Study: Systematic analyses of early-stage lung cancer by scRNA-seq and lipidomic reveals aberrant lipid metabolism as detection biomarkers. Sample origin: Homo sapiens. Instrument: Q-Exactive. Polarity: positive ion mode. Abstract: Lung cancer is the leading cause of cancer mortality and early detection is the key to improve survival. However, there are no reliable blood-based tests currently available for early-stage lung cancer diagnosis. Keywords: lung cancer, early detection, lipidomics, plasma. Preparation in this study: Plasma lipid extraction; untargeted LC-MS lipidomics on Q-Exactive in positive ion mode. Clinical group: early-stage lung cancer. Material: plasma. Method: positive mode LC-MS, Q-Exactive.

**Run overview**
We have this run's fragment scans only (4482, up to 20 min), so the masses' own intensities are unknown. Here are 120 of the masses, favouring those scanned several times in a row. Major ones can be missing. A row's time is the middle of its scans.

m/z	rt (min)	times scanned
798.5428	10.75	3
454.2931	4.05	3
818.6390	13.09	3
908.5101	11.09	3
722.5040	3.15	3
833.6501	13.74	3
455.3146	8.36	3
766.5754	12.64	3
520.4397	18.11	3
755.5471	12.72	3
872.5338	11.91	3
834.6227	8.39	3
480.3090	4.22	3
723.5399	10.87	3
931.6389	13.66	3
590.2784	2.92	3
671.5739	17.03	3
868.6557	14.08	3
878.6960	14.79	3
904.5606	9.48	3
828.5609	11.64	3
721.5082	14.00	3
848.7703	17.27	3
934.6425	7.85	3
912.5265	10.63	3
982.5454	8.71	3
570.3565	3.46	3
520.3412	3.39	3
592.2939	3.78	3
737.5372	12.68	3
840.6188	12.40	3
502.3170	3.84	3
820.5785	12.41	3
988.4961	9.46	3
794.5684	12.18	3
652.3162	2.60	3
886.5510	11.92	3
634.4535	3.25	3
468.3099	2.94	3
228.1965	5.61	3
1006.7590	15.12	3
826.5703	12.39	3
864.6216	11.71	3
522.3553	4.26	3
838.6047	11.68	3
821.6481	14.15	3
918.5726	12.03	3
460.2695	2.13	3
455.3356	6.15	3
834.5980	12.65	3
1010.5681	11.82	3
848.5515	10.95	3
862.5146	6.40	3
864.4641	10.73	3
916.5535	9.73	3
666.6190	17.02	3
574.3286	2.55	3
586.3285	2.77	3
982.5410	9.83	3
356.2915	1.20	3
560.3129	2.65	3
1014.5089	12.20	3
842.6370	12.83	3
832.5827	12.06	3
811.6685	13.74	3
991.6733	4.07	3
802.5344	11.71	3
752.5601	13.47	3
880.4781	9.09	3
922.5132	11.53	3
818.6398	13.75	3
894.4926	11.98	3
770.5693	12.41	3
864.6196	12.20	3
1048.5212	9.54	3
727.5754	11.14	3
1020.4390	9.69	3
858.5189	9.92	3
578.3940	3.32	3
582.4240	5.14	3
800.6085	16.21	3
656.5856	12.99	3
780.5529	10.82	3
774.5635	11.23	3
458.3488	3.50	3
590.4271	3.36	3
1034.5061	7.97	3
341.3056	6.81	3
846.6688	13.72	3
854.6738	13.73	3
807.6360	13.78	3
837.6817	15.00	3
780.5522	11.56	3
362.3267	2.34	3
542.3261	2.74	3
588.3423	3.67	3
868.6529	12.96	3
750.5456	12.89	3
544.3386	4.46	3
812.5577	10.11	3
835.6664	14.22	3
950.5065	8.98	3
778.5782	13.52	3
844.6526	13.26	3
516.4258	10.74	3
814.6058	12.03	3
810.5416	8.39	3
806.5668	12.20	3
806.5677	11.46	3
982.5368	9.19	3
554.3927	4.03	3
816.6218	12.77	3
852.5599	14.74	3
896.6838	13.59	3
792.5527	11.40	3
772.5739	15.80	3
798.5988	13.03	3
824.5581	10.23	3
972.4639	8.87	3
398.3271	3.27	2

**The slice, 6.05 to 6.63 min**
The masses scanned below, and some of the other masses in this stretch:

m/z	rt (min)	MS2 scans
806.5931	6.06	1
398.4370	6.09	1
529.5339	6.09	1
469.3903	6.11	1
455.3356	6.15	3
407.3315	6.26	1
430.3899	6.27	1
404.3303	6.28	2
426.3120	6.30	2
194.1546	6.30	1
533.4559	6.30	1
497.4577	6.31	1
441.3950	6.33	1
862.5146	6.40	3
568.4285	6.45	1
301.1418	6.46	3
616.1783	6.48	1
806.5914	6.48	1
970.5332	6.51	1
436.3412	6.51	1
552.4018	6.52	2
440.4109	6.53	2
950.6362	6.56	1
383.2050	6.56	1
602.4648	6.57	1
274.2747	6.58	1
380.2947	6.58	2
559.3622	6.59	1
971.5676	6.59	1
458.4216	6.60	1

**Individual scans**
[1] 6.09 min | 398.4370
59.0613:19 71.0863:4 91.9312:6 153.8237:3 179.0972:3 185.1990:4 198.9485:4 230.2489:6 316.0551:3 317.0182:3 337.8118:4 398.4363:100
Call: Fragments with one fitting formula: 71.0863 C5H11+, 59.0613 C2H7N2+. No confident formula. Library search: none.

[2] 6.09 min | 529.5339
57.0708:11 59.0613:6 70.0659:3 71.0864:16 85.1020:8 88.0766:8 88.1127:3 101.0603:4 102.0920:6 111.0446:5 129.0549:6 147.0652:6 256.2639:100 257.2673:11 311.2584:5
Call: Fragments with one fitting formula: 88.0766 C4H10NO+, 85.1020 C6H13+, 71.0864 C5H11+, 59.0613 C2H7N2+, 57.0708 C4H9+. Candidate ion formulas, none certain: C32H69N2O3+, score 0.15. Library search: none.

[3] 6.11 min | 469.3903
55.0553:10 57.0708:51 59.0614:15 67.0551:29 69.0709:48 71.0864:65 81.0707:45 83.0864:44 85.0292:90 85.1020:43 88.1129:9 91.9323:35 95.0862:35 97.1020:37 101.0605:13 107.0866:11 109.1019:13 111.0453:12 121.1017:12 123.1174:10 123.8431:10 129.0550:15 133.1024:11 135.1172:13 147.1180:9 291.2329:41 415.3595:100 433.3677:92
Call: Tentative composition C28H53O5+. A better scan would help confirm this. Confidence 0.68.
Peak assignments:
  433.3677 = C28H49O3+ (2 H2O lost)
  415.3595 = C28H47O2+ (3 H2O lost)
  147.1180 = C11H15+
  135.1172 = C10H15+
  133.1024 = C10H13+
  129.0550 = C6H9O3+
  123.1174 = C9H15+
  121.1017 = C9H13+
  111.0453 = C6H7O2+
  109.1019 = C8H13+
  107.0866 = C8H11+
  101.0605 = C5H9O2+
  97.1020 = C7H13+
  95.0862 = C7H11+
  85.1020 = C6H13+
  85.0292 = C4H5O2+
  83.0864 = C6H11+
  81.0707 = C6H9+
  71.0864 = C5H11+
  69.0709 = C5H9+
  67.0551 = C5H7+
  57.0708 = C4H9+
  55.0553 = C4H7+

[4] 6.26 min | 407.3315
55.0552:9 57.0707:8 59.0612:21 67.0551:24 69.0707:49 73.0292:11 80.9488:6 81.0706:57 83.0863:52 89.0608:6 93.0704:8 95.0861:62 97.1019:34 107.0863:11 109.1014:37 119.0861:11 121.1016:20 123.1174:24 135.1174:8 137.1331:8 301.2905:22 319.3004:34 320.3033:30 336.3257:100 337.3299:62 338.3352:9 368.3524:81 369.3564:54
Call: Fragments with one fitting formula: 137.1331 C10H17+, 135.1174 C10H15+, 123.1174 C9H15+, 121.1016 C9H13+, 119.0861 C9H11+, 107.0863 C8H11+, 97.1019 C7H13+, 95.0861 C7H11+, 93.0704 C7H9+, 89.0608 C4H9O2+, 83.0863 C6H11+, 81.0706 C6H9+, 73.0292 C3H5O2+, 69.0707 C5H9+, 67.0551 C5H7+, 59.0612 C2H7N2+, 57.0707 C4H9+, 55.0552 C4H7+. No confident formula. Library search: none.

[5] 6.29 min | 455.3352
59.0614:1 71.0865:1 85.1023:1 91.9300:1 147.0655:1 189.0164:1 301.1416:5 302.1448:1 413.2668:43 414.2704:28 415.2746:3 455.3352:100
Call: Tentative composition C24H48NaO6+. Another ion of the same compound would help confirm this.

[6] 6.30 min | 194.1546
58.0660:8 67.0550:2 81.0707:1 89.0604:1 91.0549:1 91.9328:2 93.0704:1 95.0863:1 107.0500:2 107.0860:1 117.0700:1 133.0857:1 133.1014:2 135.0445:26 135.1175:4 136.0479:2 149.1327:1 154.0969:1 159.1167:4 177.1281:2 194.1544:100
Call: Likely formula C12H19NO ([M+H]+, ion C12H20NO+).

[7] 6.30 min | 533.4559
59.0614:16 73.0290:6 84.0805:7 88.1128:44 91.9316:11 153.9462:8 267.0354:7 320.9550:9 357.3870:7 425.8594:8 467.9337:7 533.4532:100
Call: Fragments with one fitting formula: 88.1128 C5H14N+, 84.0805 C5H10N+, 73.0290 C3H5O2+, 59.0614 C2H7N2+. No confident formula. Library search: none.

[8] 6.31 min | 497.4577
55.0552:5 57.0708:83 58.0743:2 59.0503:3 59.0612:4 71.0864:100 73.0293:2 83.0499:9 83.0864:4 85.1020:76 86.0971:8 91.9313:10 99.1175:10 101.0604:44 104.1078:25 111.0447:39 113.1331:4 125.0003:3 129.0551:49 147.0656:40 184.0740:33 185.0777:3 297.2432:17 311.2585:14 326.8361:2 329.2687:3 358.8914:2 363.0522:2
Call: Fragments with one fitting formula: 104.1078 C5H14NO+, 99.1175 C7H15+, 86.0971 C5H12N+, 85.1020 C6H13+, 71.0864 C5H11+, 57.0708 C4H9+, 55.0552 C4H7+. Commonly read as 104.1078 (choline), though other structures fit. No confident formula. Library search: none.

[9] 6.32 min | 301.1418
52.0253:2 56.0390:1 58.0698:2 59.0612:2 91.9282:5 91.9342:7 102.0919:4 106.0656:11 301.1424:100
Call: Fragments with one fitting formula: 106.0656 C7H8N+, 59.0612 C2H7N2+. No confident formula. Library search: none.

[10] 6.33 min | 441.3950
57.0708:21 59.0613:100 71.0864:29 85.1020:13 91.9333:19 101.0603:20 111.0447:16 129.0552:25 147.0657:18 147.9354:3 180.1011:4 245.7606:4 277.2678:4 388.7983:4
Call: Likely formula C27H52O4 ([M+H]+, ion C27H53O4+). Confidence 0.88. Likely class: Fatty Acyls.
Ranked candidates for C27H52O4 [M+H]+:
  0.14 CCCCCCCCCCCCCOC(=O)CCCCC(=O)OCCCCCCCC (in silico)
  0.86 other
Peak assignments:
  147.0657 = C6H11O4+
  129.0552 = C6H9O3+
  111.0447 = C6H7O2+
  101.0603 = C5H9O2+
  85.1020 = C6H13+
  71.0864 = C5H11+
  57.0708 = C4H9+

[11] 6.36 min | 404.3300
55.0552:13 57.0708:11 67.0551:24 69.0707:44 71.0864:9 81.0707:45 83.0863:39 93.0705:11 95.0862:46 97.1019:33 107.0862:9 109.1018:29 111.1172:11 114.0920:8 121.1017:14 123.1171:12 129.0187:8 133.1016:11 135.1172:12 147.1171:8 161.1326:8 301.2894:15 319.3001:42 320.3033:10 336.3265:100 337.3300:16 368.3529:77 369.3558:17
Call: Tentative composition C23H47ClNO2+. Confidence 0.52.
Peak assignments:
  368.3529 = C23H46NO2+ (HCl lost)
  336.3265 = C22H42NO+
  161.1326 = C12H17+
  147.1171 = C11H15+
  135.1172 = C10H15+
  133.1016 = C10H13+
  123.1171 = C9H15+
  121.1017 = C9H13+
  114.0920 = C6H12NO+
  111.1172 = C8H15+
  109.1018 = C8H13+
  107.0862 = C8H11+
  97.1019 = C7H13+
  95.0862 = C7H11+
  93.0705 = C7H9+
  83.0863 = C6H11+
  81.0707 = C6H9+
  71.0864 = C5H11+
  69.0707 = C5H9+
  67.0551 = C5H7+
  57.0708 = C4H9+
  55.0552 = C4H7+

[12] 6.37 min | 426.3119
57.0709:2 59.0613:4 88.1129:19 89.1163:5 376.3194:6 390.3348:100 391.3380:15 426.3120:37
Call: Neutral losses: HCl to 390.3348. Fragments with one fitting formula: 88.1129 C5H14N+. No confident formula. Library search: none.

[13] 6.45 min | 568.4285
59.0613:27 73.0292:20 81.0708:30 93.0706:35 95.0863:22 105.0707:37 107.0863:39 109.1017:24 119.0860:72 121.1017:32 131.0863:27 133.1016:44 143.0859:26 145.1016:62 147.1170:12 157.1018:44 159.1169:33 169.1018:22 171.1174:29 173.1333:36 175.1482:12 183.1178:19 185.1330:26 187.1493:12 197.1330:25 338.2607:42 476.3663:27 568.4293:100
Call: Fragments with one fitting formula: 157.1018 C12H13+, 133.1016 C10H13+, 131.0863 C10H11+, 121.1017 C9H13+, 119.0860 C9H11+, 109.1017 C8H13+, 107.0863 C8H11+, 105.0707 C8H9+, 95.0863 C7H11+, 93.0706 C7H9+, 81.0708 C6H9+, 73.0292 C3H5O2+, 59.0613 C2H7N2+. No confident formula. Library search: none.

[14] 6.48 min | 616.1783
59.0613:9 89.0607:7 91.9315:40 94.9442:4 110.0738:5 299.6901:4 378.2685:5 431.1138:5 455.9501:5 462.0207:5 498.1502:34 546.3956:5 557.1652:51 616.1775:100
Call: Fragments with one fitting formula: 89.0607 C4H9O2+, 59.0613 C2H7N2+. No confident formula. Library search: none.

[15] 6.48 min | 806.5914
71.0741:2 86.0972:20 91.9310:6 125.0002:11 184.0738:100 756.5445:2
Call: Tentatively the lipid PC 35:1;O2 (C43H84NO10P, [M+H]+). Confidence 0.57.
Peak assignments:
  184.0738 = C5H15NO4P+
  125.0002 = C2H6O4P+
  86.0972 = C5H12N+

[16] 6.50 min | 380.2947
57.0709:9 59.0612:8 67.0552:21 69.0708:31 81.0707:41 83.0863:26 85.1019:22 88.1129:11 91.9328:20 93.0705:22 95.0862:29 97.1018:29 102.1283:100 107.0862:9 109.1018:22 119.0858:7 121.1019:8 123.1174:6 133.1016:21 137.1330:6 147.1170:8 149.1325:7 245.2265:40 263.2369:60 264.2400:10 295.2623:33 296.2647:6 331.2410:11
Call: Candidate ion formulas, none certain: C26H38NO+, score 0.60; C19H43NO4P+, score 0.22. Under C26H38NO+: assigned ions: 263.2369 C18H31O+, 245.2265 C18H29+, 149.1325 C11H17+, 147.1170 C11H15+, 137.1330 C10H17+, 133.1016 C10H13+, 123.1174 C9H15+, 121.1019 C9H13+, 119.0858 C9H11+, 109.1018 C8H13+, 107.0862 C8H11+, 102.1283 C6H16N+, 97.1018 C7H13+, 95.0862 C7H11+, 93.0705 C7H9+, 88.1129 C5H14N+, 85.1019 C6H13+, 83.0863 C6H11+, 81.0707 C6H9+, 69.0708 C5H9+, 67.0552 C5H7+, 57.0709 C4H9+. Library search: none.

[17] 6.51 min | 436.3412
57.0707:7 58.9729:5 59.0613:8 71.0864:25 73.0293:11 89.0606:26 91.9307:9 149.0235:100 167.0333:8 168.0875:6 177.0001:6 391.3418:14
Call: Tentatively Diisononyl phthalate, CC(C)CCCCCCOC(=O)c1ccccc1C(=O)OCCCCCCC(C)C or a related isomer (C26H42O4, [M+NH4]+). Confidence 0.65.
Ranked candidates for C26H42O4 [M+NH4]+:
  0.42 Diisononyl phthalate, CC(C)CCCCCCOC(=O)c1ccccc1C(=O)OCCCCCCC(C)C
  0.04 Dinonyl phthalate, CCCCCCCCCOC(=O)c1ccccc1C(=O)OCCCCCCCCC
  0.54 other
Peak assignments:
  149.0235 = C8H5O3+
  73.0293 = C3H5O2+
  71.0864 = C5H11+
  57.0707 = C4H9+

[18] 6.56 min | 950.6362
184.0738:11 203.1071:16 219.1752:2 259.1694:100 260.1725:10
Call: Tentative composition C56H88NO11+. Confidence 0.51.
Peak assignments:
  259.1694 = C17H23O2+
  203.1071 = C13H15O2+

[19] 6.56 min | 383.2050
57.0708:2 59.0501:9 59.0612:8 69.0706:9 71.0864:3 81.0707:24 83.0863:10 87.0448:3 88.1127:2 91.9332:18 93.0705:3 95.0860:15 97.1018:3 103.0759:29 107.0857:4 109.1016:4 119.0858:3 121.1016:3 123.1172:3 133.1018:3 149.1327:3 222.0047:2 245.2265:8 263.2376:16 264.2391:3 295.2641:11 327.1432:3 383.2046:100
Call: [M+Na]+ of C18H32O7, probably Tributyl citrate, CCCCOC(=O)CC(O)(CC(=O)OCCCC)C(=O)OCCCC. A better scan would help confirm this. Confidence 0.73.
Ranked candidates for C18H32O7 [M+Na]+:
  0.73 Tributyl citrate, CCCCOC(=O)CC(O)(CC(=O)OCCCC)C(=O)OCCCC
  0.27 other
Peak assignments:
  383.2046 = C18H32NaO7+ precursor
  327.1432 = C14H24NaO7+ (C4H8 lost)
  149.1327 = C11H17+
  133.1018 = C10H13+
  123.1172 = C9H15+
  121.1016 = C9H13+
  119.0858 = C9H11+
  109.1016 = C8H13+
  107.0857 = C8H11+
  103.0759 = C5H11O2+ from *C(=O)OCCCC
  97.1018 = C7H13+
  95.0860 = C7H11+
  93.0705 = C7H9+
  87.0448 = C4H7O2+
  83.0863 = C6H11+
  81.0707 = C6H9+
  71.0864 = C5H11+
  69.0706 = C5H9+
  59.0501 = C3H7O+
  57.0708 = C4H9+ from *CCCC

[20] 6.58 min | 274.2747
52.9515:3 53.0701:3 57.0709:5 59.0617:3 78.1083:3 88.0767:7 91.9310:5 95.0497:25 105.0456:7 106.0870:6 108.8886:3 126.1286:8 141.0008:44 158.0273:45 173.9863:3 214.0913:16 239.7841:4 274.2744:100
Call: Ion formula C16H36NO2+; adduct and structure open.

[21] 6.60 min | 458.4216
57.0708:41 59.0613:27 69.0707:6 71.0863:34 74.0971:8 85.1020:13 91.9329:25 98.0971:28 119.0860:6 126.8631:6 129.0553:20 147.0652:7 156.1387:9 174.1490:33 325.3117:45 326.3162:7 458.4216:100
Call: Tentative composition C27H56NO4+. A better scan would help confirm this. Confidence 0.75.
Peak assignments:
  458.4216 = C27H56NO4+ precursor
  325.3117 = C21H41O2+
  174.1490 = C9H20NO2+
  156.1387 = C9H18NO+
  147.0652 = C6H11O4+
  129.0553 = C6H9O3+
  119.0860 = C9H11+
  98.0971 = C6H12N+
  85.1020 = C6H13+
  74.0971 = C4H12N+
  71.0863 = C5H11+
  69.0707 = C5H9+
  57.0708 = C4H9+

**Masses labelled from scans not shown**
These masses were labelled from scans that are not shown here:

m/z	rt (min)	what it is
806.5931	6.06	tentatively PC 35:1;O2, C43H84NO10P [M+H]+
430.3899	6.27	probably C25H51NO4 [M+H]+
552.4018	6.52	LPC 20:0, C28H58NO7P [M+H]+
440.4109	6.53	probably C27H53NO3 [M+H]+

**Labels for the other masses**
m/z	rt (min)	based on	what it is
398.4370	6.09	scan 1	unassigned
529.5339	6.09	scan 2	unassigned
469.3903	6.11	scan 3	tentatively C28H53O5+
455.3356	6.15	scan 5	tentatively C24H48NaO6+
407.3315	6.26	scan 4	unassigned
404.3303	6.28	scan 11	tentatively C23H47ClNO2+
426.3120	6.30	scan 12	unassigned
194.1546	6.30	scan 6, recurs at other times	probably C12H19NO [M+H]+ (perhaps background, or a peak's tail)
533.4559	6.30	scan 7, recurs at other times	unassigned (perhaps background, or a peak's tail)
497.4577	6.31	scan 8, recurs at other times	unassigned (perhaps background, or a peak's tail)
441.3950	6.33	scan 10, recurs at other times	probably C27H52O4 [M+H]+ (perhaps background, or a peak's tail)
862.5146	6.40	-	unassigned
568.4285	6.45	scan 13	unassigned
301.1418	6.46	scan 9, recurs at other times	unassigned (perhaps background, or a peak's tail)
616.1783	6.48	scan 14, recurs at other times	unassigned (perhaps background, or a peak's tail)
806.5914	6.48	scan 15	tentatively PC 35:1;O2, C43H84NO10P [M+H]+
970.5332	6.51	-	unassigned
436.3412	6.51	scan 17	tentatively Diisononyl phthalate or an isomer, C26H42O4 [M+NH4]+, usually a lab contaminant
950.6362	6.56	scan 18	tentatively C56H88NO11+
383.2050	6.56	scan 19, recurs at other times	likely Tributyl citrate, C18H32O7 [M+Na]+, usually a lab contaminant (perhaps background, or a peak's tail)
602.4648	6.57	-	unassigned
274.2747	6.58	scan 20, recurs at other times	probably C16H36NO2+ (perhaps background, or a peak's tail)
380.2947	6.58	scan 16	unassigned
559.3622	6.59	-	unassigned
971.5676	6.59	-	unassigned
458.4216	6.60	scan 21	tentatively C27H56NO4+